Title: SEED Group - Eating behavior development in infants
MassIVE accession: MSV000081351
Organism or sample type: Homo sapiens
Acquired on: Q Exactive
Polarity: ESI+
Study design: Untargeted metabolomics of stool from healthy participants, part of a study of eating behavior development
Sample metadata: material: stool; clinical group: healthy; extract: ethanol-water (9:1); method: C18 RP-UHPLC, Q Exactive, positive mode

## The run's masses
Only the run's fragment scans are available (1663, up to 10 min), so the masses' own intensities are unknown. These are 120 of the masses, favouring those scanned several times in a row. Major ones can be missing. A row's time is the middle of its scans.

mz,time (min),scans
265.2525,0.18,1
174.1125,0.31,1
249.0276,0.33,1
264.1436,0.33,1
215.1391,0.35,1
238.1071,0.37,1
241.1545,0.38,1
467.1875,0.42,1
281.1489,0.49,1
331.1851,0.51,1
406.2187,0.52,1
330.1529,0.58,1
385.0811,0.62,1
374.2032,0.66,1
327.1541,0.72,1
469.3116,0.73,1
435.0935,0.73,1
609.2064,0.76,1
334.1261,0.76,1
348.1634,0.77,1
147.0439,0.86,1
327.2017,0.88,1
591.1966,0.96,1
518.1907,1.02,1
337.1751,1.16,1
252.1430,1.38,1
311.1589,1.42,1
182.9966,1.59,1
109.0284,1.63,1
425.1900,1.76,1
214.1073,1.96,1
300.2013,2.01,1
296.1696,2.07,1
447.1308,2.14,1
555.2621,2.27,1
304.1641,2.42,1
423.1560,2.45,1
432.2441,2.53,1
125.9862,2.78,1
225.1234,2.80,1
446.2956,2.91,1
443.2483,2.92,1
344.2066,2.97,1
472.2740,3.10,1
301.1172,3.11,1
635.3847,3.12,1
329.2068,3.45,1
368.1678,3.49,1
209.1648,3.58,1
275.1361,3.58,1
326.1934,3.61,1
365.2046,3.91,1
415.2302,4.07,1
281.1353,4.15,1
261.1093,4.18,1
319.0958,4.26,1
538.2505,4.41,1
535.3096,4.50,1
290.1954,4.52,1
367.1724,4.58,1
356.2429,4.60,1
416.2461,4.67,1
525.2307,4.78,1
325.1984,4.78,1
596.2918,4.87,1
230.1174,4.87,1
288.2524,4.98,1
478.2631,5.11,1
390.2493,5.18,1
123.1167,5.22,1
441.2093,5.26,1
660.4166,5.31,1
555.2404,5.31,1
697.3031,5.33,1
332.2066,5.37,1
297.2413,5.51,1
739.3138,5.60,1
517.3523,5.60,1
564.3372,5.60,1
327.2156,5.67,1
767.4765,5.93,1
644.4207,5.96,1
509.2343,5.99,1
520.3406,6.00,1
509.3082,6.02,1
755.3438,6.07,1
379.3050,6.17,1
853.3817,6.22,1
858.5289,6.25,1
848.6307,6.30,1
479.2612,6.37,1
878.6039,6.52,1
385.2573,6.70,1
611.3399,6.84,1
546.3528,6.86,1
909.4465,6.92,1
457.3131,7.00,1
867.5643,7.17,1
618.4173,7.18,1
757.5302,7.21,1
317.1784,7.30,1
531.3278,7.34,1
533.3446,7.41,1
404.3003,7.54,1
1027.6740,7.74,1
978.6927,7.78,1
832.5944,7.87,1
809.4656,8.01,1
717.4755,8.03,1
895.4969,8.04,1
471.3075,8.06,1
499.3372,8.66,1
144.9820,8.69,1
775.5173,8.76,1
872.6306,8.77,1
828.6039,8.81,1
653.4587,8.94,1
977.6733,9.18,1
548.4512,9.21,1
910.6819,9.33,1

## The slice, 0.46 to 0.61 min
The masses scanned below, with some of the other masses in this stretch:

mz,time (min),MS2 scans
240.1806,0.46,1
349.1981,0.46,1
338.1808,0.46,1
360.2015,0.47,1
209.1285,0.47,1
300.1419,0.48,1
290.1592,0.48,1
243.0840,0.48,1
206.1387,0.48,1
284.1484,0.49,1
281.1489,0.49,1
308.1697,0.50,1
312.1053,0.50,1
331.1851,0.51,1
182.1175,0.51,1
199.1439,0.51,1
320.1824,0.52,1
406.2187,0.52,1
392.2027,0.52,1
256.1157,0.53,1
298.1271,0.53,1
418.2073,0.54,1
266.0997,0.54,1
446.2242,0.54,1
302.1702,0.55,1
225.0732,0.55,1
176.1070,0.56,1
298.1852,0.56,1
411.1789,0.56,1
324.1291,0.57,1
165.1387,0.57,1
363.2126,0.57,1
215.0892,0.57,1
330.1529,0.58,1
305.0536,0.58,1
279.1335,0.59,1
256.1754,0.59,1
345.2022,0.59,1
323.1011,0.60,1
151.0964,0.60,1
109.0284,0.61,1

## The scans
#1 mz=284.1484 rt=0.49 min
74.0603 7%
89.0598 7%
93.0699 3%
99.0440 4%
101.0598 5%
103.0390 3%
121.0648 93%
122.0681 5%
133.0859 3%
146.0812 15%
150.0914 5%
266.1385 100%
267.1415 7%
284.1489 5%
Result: Assigned ions: 266.1385 C14H20NO4+, 121.0648 C8H9O+. The ion is C14H22NO5+. Estimated probability 0.97.

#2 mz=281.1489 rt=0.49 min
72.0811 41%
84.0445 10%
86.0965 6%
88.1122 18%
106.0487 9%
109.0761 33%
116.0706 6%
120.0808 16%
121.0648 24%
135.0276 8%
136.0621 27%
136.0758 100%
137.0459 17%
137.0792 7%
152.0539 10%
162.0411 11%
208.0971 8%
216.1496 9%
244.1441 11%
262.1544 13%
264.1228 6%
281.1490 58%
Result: Peaks explained: 136.0758 C8H10NO+, 121.0648 C8H9O+, 109.0761 C6H9N2+, 72.0811 C4H10N+. C14H21N2O4+; most likely C14H20N2O4 as [M+H]+. No structure assigned. Estimated probability 0.89.
Structure candidates for C14H20N2O4 [M+H]+, most likely first: Tyrosyl-Valine, CC(C)C(NC(=O)C(N)Cc1ccc(O)cc1)C(=O)O, p=0.20; Val-Tyr, CC(C)C(N)C(=O)NC(Cc1ccc(O)cc1)C(=O)O, p=0.03; not listed, p=0.77

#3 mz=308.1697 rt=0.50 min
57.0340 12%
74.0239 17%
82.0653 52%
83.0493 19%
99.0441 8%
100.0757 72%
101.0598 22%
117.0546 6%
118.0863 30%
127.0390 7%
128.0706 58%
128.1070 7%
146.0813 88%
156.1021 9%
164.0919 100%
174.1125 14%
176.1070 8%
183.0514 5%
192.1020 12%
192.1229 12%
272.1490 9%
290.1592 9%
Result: The ion is C13H26NO7+. Estimated probability 0.92.

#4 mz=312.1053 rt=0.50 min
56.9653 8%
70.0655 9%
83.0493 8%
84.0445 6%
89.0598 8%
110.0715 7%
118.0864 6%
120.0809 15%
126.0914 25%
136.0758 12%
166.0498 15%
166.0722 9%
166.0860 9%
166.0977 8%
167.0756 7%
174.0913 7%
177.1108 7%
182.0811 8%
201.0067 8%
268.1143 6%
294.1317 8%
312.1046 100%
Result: Fragments with one fitting formula: 136.0758 C8H10NO+, 126.0914 C7H12NO+, 120.0809 C8H10N+, 83.0493 C5H7O+, 70.0655 C4H8N+. Often a marker: 136.0758 (tyrosine immonium), 120.0809 (phenylalanine immonium), 70.0655 (proline immonium); isomers are possible. No formula scored well. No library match.

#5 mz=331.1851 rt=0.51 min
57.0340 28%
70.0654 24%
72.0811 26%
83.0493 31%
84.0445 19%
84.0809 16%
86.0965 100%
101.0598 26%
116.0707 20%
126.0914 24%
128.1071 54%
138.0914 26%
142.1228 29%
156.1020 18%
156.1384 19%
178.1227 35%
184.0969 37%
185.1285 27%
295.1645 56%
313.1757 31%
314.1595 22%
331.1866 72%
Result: Fragment formulas: 295.1645 C15H23N2O4+, 128.1071 C7H14NO+, 86.0965 C5H12N+. Tentative composition C15H27N2O6+. Estimated probability 0.81.

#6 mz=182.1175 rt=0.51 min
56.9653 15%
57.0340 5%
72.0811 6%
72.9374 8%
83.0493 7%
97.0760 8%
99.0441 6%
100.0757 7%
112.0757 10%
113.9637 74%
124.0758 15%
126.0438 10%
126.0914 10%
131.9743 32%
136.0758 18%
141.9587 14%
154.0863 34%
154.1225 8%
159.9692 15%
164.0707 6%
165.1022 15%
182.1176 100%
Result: Mass differences fit CO to 154.1225, C2H4 to 154.0863, C2H6O to 136.0758. Assigned ions: 154.0863 C8H12NO2+, 136.0758 C8H10NO+. C10H16NO2+; most likely C10H15NO2 as [M+H]+. No structure assigned.

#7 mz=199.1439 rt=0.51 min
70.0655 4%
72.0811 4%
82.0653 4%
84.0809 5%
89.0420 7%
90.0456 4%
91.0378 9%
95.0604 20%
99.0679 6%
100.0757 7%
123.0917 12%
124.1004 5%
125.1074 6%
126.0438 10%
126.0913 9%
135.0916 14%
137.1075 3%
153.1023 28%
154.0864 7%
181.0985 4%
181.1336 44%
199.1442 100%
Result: Comes out with scan 6, and together they fit one molecule, C10H15NO2, as [M+H]+ there and [M+NH4]+ here. So this ion is probably C10H19N2O2+.

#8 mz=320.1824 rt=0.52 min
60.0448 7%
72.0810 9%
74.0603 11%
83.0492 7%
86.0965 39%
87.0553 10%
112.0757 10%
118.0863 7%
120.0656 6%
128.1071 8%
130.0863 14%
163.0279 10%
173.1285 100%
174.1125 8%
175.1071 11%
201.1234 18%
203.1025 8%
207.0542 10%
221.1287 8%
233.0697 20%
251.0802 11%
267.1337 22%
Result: C13H26N3O6+; most likely C13H25N3O6 as [M+H]+. No structure assigned. This scan alone may not settle the call. Estimated probability 0.73.

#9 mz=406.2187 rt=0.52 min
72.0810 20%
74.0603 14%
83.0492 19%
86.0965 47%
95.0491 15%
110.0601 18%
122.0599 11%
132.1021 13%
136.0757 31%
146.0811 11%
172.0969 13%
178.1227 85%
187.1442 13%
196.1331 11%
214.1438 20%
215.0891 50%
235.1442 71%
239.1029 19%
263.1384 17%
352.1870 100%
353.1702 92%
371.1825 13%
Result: Mass differences fit H2O + NH3 to 371.1825, 3 H2O to 352.1870. Fragments with one fitting formula: 136.0757 C8H10NO+, 110.0601 C6H8NO+, 86.0965 C5H12N+, 83.0492 C5H7O+, 72.0810 C4H10N+. Often a marker: 136.0757 (tyrosine immonium), 86.0965 (leucine or isoleucine immonium); isomers are possible. No formula scored well. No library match.

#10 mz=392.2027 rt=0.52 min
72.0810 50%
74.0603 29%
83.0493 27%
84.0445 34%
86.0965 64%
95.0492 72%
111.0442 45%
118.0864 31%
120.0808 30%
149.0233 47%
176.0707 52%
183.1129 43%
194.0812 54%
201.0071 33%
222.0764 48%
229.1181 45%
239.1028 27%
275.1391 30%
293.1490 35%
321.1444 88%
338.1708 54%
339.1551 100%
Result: Mass differences fit 3 H2O to 338.1708. Fragments with one fitting formula: 111.0442 C6H7O2+, 95.0492 C6H7O+, 86.0965 C5H12N+, 84.0445 C4H6NO+, 72.0810 C4H10N+. Often a marker: 86.0965 (leucine or isoleucine immonium), 84.0445 (glutamate or glutamine fragment); isomers are possible. Candidate ion formulas, none certain: C16H30N3O8+, score 0.31. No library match.

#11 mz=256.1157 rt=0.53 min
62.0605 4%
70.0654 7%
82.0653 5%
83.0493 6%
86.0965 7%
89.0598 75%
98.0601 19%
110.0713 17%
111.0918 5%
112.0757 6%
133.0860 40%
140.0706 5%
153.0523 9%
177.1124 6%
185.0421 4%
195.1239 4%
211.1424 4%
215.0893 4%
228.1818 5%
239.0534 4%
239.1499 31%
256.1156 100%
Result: C10H19NNaO5+; most likely C10H19NO5 as [M+Na]+. No structure assigned. Another ion of the same compound would help confirm this. Estimated probability 0.87.

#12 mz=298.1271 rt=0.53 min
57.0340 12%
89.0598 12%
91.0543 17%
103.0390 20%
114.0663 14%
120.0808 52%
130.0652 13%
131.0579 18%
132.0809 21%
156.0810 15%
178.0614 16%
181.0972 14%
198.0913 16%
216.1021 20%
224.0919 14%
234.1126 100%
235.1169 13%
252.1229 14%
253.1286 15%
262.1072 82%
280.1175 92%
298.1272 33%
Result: Assigned ions: 280.1175 C14H18NO5+, 262.1072 C14H16NO4+, 234.1126 C13H16NO3+, 216.1021 C13H14NO2+, 132.0809 C9H10N+, 120.0808 C8H10N+. C14H20NO6+; most likely C14H19NO6 as [M+H]+. No structure assigned. Estimated probability 0.93. Class: Carboxylic acids and derivatives.
Structure candidates for C14H19NO6 [M+H]+, most likely first: O=C(O)C(Cc1ccccc1)NCC1(O)OCC(O)C1O, p=0.24; O=C(O)C(Cc1ccccc1)NCC(=O)C(O)C(O)CO, p=0.19; not listed, p=0.57

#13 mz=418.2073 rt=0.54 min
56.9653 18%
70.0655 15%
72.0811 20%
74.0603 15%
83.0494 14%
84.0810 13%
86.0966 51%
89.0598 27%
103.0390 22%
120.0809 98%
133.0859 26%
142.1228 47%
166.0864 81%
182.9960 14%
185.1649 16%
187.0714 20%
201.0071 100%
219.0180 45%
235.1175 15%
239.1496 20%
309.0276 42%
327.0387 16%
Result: Fragments with one fitting formula: 142.1228 C8H16NO+, 120.0809 C8H10N+, 103.0390 C4H7O3+, 89.0598 C4H9O2+, 86.0966 C5H12N+. Often a marker: 120.0809 (phenylalanine immonium), 89.0598 (polyethylene glycol unit), 86.0966 (leucine or isoleucine immonium); isomers are possible. No formula scored well. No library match.

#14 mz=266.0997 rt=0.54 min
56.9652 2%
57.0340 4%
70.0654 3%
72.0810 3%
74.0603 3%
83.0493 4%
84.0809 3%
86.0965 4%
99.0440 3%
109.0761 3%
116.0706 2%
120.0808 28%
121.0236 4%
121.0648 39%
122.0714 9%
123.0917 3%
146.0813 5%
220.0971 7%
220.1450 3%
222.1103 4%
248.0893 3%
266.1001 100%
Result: Mass differences fit CO2 to 222.1103. Fragments with one fitting formula: 146.0813 C6H12NO3+, 121.0648 C8H9O+, 120.0808 C8H10N+, 86.0965 C5H12N+, 57.0340 C3H5O+. Often a marker: 120.0808 (phenylalanine immonium); isomers are possible. Candidate ion formulas, none certain: C11H17NNaO5+, score 0.10. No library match.

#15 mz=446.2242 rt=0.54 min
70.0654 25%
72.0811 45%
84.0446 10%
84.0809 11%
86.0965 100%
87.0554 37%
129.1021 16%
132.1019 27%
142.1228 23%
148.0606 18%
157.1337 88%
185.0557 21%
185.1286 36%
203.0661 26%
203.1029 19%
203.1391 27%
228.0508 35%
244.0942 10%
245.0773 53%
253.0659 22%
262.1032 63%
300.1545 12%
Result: Fragments with one fitting formula: 157.1337 C8H17N2O+, 132.1019 C6H14NO2+, 87.0554 C3H7N2O+, 86.0965 C5H12N+, 72.0811 C4H10N+. Often a marker: 86.0965 (leucine or isoleucine immonium); isomers are possible. No formula scored well. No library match.

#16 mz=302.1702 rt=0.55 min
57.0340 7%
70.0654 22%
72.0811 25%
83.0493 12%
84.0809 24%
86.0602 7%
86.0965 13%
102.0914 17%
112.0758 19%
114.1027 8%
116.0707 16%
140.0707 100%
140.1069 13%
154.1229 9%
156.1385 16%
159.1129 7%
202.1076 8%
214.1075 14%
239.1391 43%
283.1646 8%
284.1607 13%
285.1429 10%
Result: Assigned product ions: 239.1391 C12H19N2O3+, 140.0707 C7H10NO2+, 72.0811 C4H10N+. The ion is C13H24N3O5+. Estimated probability 1.00.

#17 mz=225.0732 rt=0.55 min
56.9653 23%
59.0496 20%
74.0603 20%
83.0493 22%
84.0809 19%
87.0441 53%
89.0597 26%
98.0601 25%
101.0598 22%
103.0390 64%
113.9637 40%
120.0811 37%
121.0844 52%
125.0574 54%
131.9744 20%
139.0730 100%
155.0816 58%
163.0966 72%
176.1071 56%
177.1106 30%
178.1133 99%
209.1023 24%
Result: Mass differences fit C3H2O3 to 139.0730. Fragments with one fitting formula: 155.0816 C7H11N2O2+, 120.0811 C8H10N+, 103.0390 C4H7O3+, 89.0597 C4H9O2+, 87.0441 C4H7O2+. Often a marker: 120.0811 (phenylalanine immonium), 89.0597 (polyethylene glycol unit); isomers are possible. No formula scored well. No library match.

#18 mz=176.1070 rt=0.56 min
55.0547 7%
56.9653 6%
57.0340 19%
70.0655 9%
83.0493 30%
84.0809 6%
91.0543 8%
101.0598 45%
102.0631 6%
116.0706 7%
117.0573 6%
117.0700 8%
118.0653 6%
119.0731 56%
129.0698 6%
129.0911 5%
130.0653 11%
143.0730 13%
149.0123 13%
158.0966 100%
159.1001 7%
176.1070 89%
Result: Assigned ions: 158.0966 C11H12N+, 130.0653 C9H8N+, 83.0493 C5H7O+, 57.0340 C3H5O+. The ion is C11H14NO+. Estimated probability 0.96.

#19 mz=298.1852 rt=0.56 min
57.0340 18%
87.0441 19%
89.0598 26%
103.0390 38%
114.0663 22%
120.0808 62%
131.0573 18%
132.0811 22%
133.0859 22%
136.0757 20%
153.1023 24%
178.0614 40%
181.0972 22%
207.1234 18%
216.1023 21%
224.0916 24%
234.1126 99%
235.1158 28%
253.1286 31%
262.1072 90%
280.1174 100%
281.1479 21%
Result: Mass differences fit C2H7N to 253.1286. The ion is C12H28NO7+. This scan alone may not settle the call.

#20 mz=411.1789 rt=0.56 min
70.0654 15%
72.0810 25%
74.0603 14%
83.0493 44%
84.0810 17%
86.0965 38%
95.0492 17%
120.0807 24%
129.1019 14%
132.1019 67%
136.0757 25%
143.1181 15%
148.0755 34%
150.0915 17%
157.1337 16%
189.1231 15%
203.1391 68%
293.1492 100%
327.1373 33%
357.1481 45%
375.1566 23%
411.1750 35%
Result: Mass differences fit 3 H2O to 357.1481. Assigned ions: 357.1481 C19H22ClN4O+, 293.1492 C15H21N2O4+, 203.1391 C9H19N2O3+, 132.1019 C6H14NO2+. Tentative composition C19H28ClN4O4+. Estimated probability 0.59.

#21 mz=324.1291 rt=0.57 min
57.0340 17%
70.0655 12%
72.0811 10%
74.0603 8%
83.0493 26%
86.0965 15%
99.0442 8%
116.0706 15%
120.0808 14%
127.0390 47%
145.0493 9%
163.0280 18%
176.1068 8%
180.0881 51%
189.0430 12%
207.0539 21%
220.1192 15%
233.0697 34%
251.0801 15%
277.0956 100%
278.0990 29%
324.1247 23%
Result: Fragments with one fitting formula: 127.0390 C6H7O3+, 116.0706 C5H10NO2+, 86.0965 C5H12N+, 83.0493 C5H7O+, 57.0340 C3H5O+. Often a marker: 86.0965 (leucine or isoleucine immonium); isomers are possible. No formula scored well. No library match.

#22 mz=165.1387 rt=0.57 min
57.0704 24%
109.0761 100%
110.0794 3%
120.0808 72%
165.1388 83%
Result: Mass differences fit C2H7N to 120.0808, C4H8 to 109.0761. Assigned ions: 120.0808 C8H10N+, 109.0761 C6H9N2+, 57.0704 C4H9+. C10H17N2+; most likely C10H16N2 as [M+H]+. No structure assigned. Estimated probability 0.71.

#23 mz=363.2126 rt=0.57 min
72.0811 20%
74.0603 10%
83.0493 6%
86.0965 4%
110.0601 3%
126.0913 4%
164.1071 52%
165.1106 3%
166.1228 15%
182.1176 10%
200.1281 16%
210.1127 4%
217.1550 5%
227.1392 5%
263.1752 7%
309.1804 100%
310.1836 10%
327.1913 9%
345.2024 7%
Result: Peaks explained: 309.1804 C16H25N2O4+, 164.1071 C10H14NO+. C16H31N2O7+; most likely C16H30N2O7 as [M+H]+. No structure assigned. Estimated probability 0.96.
Structure candidates for C16H30N2O7 [M+H]+, most likely first: CC(C)C(NC(=O)C(NCC1(O)OCCC(O)C1O)C(C)C)C(=O)O (in silico), p=0.11; CC(C)C(NC(=O)C(NCC(=O)C(O)C(O)C(C)O)C(C)C)C(=O)O (in silico), p=0.03; not listed, p=0.86

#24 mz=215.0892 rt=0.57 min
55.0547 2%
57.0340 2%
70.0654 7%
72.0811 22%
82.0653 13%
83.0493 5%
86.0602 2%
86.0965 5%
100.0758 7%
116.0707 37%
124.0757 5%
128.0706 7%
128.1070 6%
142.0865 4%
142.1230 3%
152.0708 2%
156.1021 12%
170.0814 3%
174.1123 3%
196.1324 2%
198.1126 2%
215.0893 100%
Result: Fragments with one fitting formula: 142.0865 C7H12NO2+, 124.0757 C7H10NO+, 82.0653 C5H8N+, 72.0811 C4H10N+, 70.0654 C4H8N+. Often a marker: 70.0654 (proline immonium); isomers are possible. No formula scored well. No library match.

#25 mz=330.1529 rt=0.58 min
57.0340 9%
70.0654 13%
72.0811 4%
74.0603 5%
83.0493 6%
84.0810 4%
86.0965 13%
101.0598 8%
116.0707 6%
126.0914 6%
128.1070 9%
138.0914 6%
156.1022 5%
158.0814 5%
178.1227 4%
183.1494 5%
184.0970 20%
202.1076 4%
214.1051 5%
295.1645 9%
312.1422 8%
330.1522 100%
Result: Mass differences fit H2O to 312.1422. C13H25NNaO7+; most likely C13H25NO7 as [M+Na]+. No structure assigned. Another ion of the same compound would help confirm this. Estimated probability 0.75.

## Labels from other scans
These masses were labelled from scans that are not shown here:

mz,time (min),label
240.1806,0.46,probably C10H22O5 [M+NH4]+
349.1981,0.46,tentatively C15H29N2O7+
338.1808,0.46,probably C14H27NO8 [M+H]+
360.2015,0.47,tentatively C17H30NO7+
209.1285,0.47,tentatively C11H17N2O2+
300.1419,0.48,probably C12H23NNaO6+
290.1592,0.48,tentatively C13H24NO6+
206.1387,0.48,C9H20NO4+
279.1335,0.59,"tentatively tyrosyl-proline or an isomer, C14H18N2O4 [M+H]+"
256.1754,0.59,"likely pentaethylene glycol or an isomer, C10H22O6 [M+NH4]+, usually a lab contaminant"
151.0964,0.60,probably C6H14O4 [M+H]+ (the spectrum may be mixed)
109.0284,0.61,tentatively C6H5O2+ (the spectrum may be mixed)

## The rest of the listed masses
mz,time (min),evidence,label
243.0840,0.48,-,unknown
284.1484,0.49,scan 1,C14H22NO5+
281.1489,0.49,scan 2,probably C14H20N2O4 [M+H]+
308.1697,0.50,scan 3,C13H26NO7+
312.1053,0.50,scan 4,unknown
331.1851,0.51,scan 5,tentatively C15H27N2O6+
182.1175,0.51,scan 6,probably C10H15NO2 [M+H]+
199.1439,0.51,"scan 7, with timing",probably [M+NH4]+ of the molecule that gives 182.1175 (C10H15NO2)
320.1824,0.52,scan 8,probably C13H25N3O6 [M+H]+
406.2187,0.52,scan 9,unknown
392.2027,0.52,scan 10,unknown
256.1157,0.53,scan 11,probably C10H19NO5 [M+Na]+
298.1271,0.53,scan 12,probably C14H19NO6 [M+H]+
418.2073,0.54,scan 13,unknown
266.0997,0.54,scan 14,unknown
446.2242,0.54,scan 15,unknown
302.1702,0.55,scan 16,C13H24N3O5+
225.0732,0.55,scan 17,unknown
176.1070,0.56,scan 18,C11H14NO+
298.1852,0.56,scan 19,probably C12H28NO7+
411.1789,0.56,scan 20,tentatively C19H28ClN4O4+
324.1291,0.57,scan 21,unknown
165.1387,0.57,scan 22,probably C10H16N2 [M+H]+
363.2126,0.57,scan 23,probably C16H30N2O7 [M+H]+
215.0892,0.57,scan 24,unknown
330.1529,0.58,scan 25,probably C13H25NO7 [M+Na]+
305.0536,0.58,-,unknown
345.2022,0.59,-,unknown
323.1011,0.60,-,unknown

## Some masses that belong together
- At 0.51 min, 2 masses probably come from one molecule, C10H15NO2: 182.1175 [M+H]+ and 199.1439 [M+NH4]+.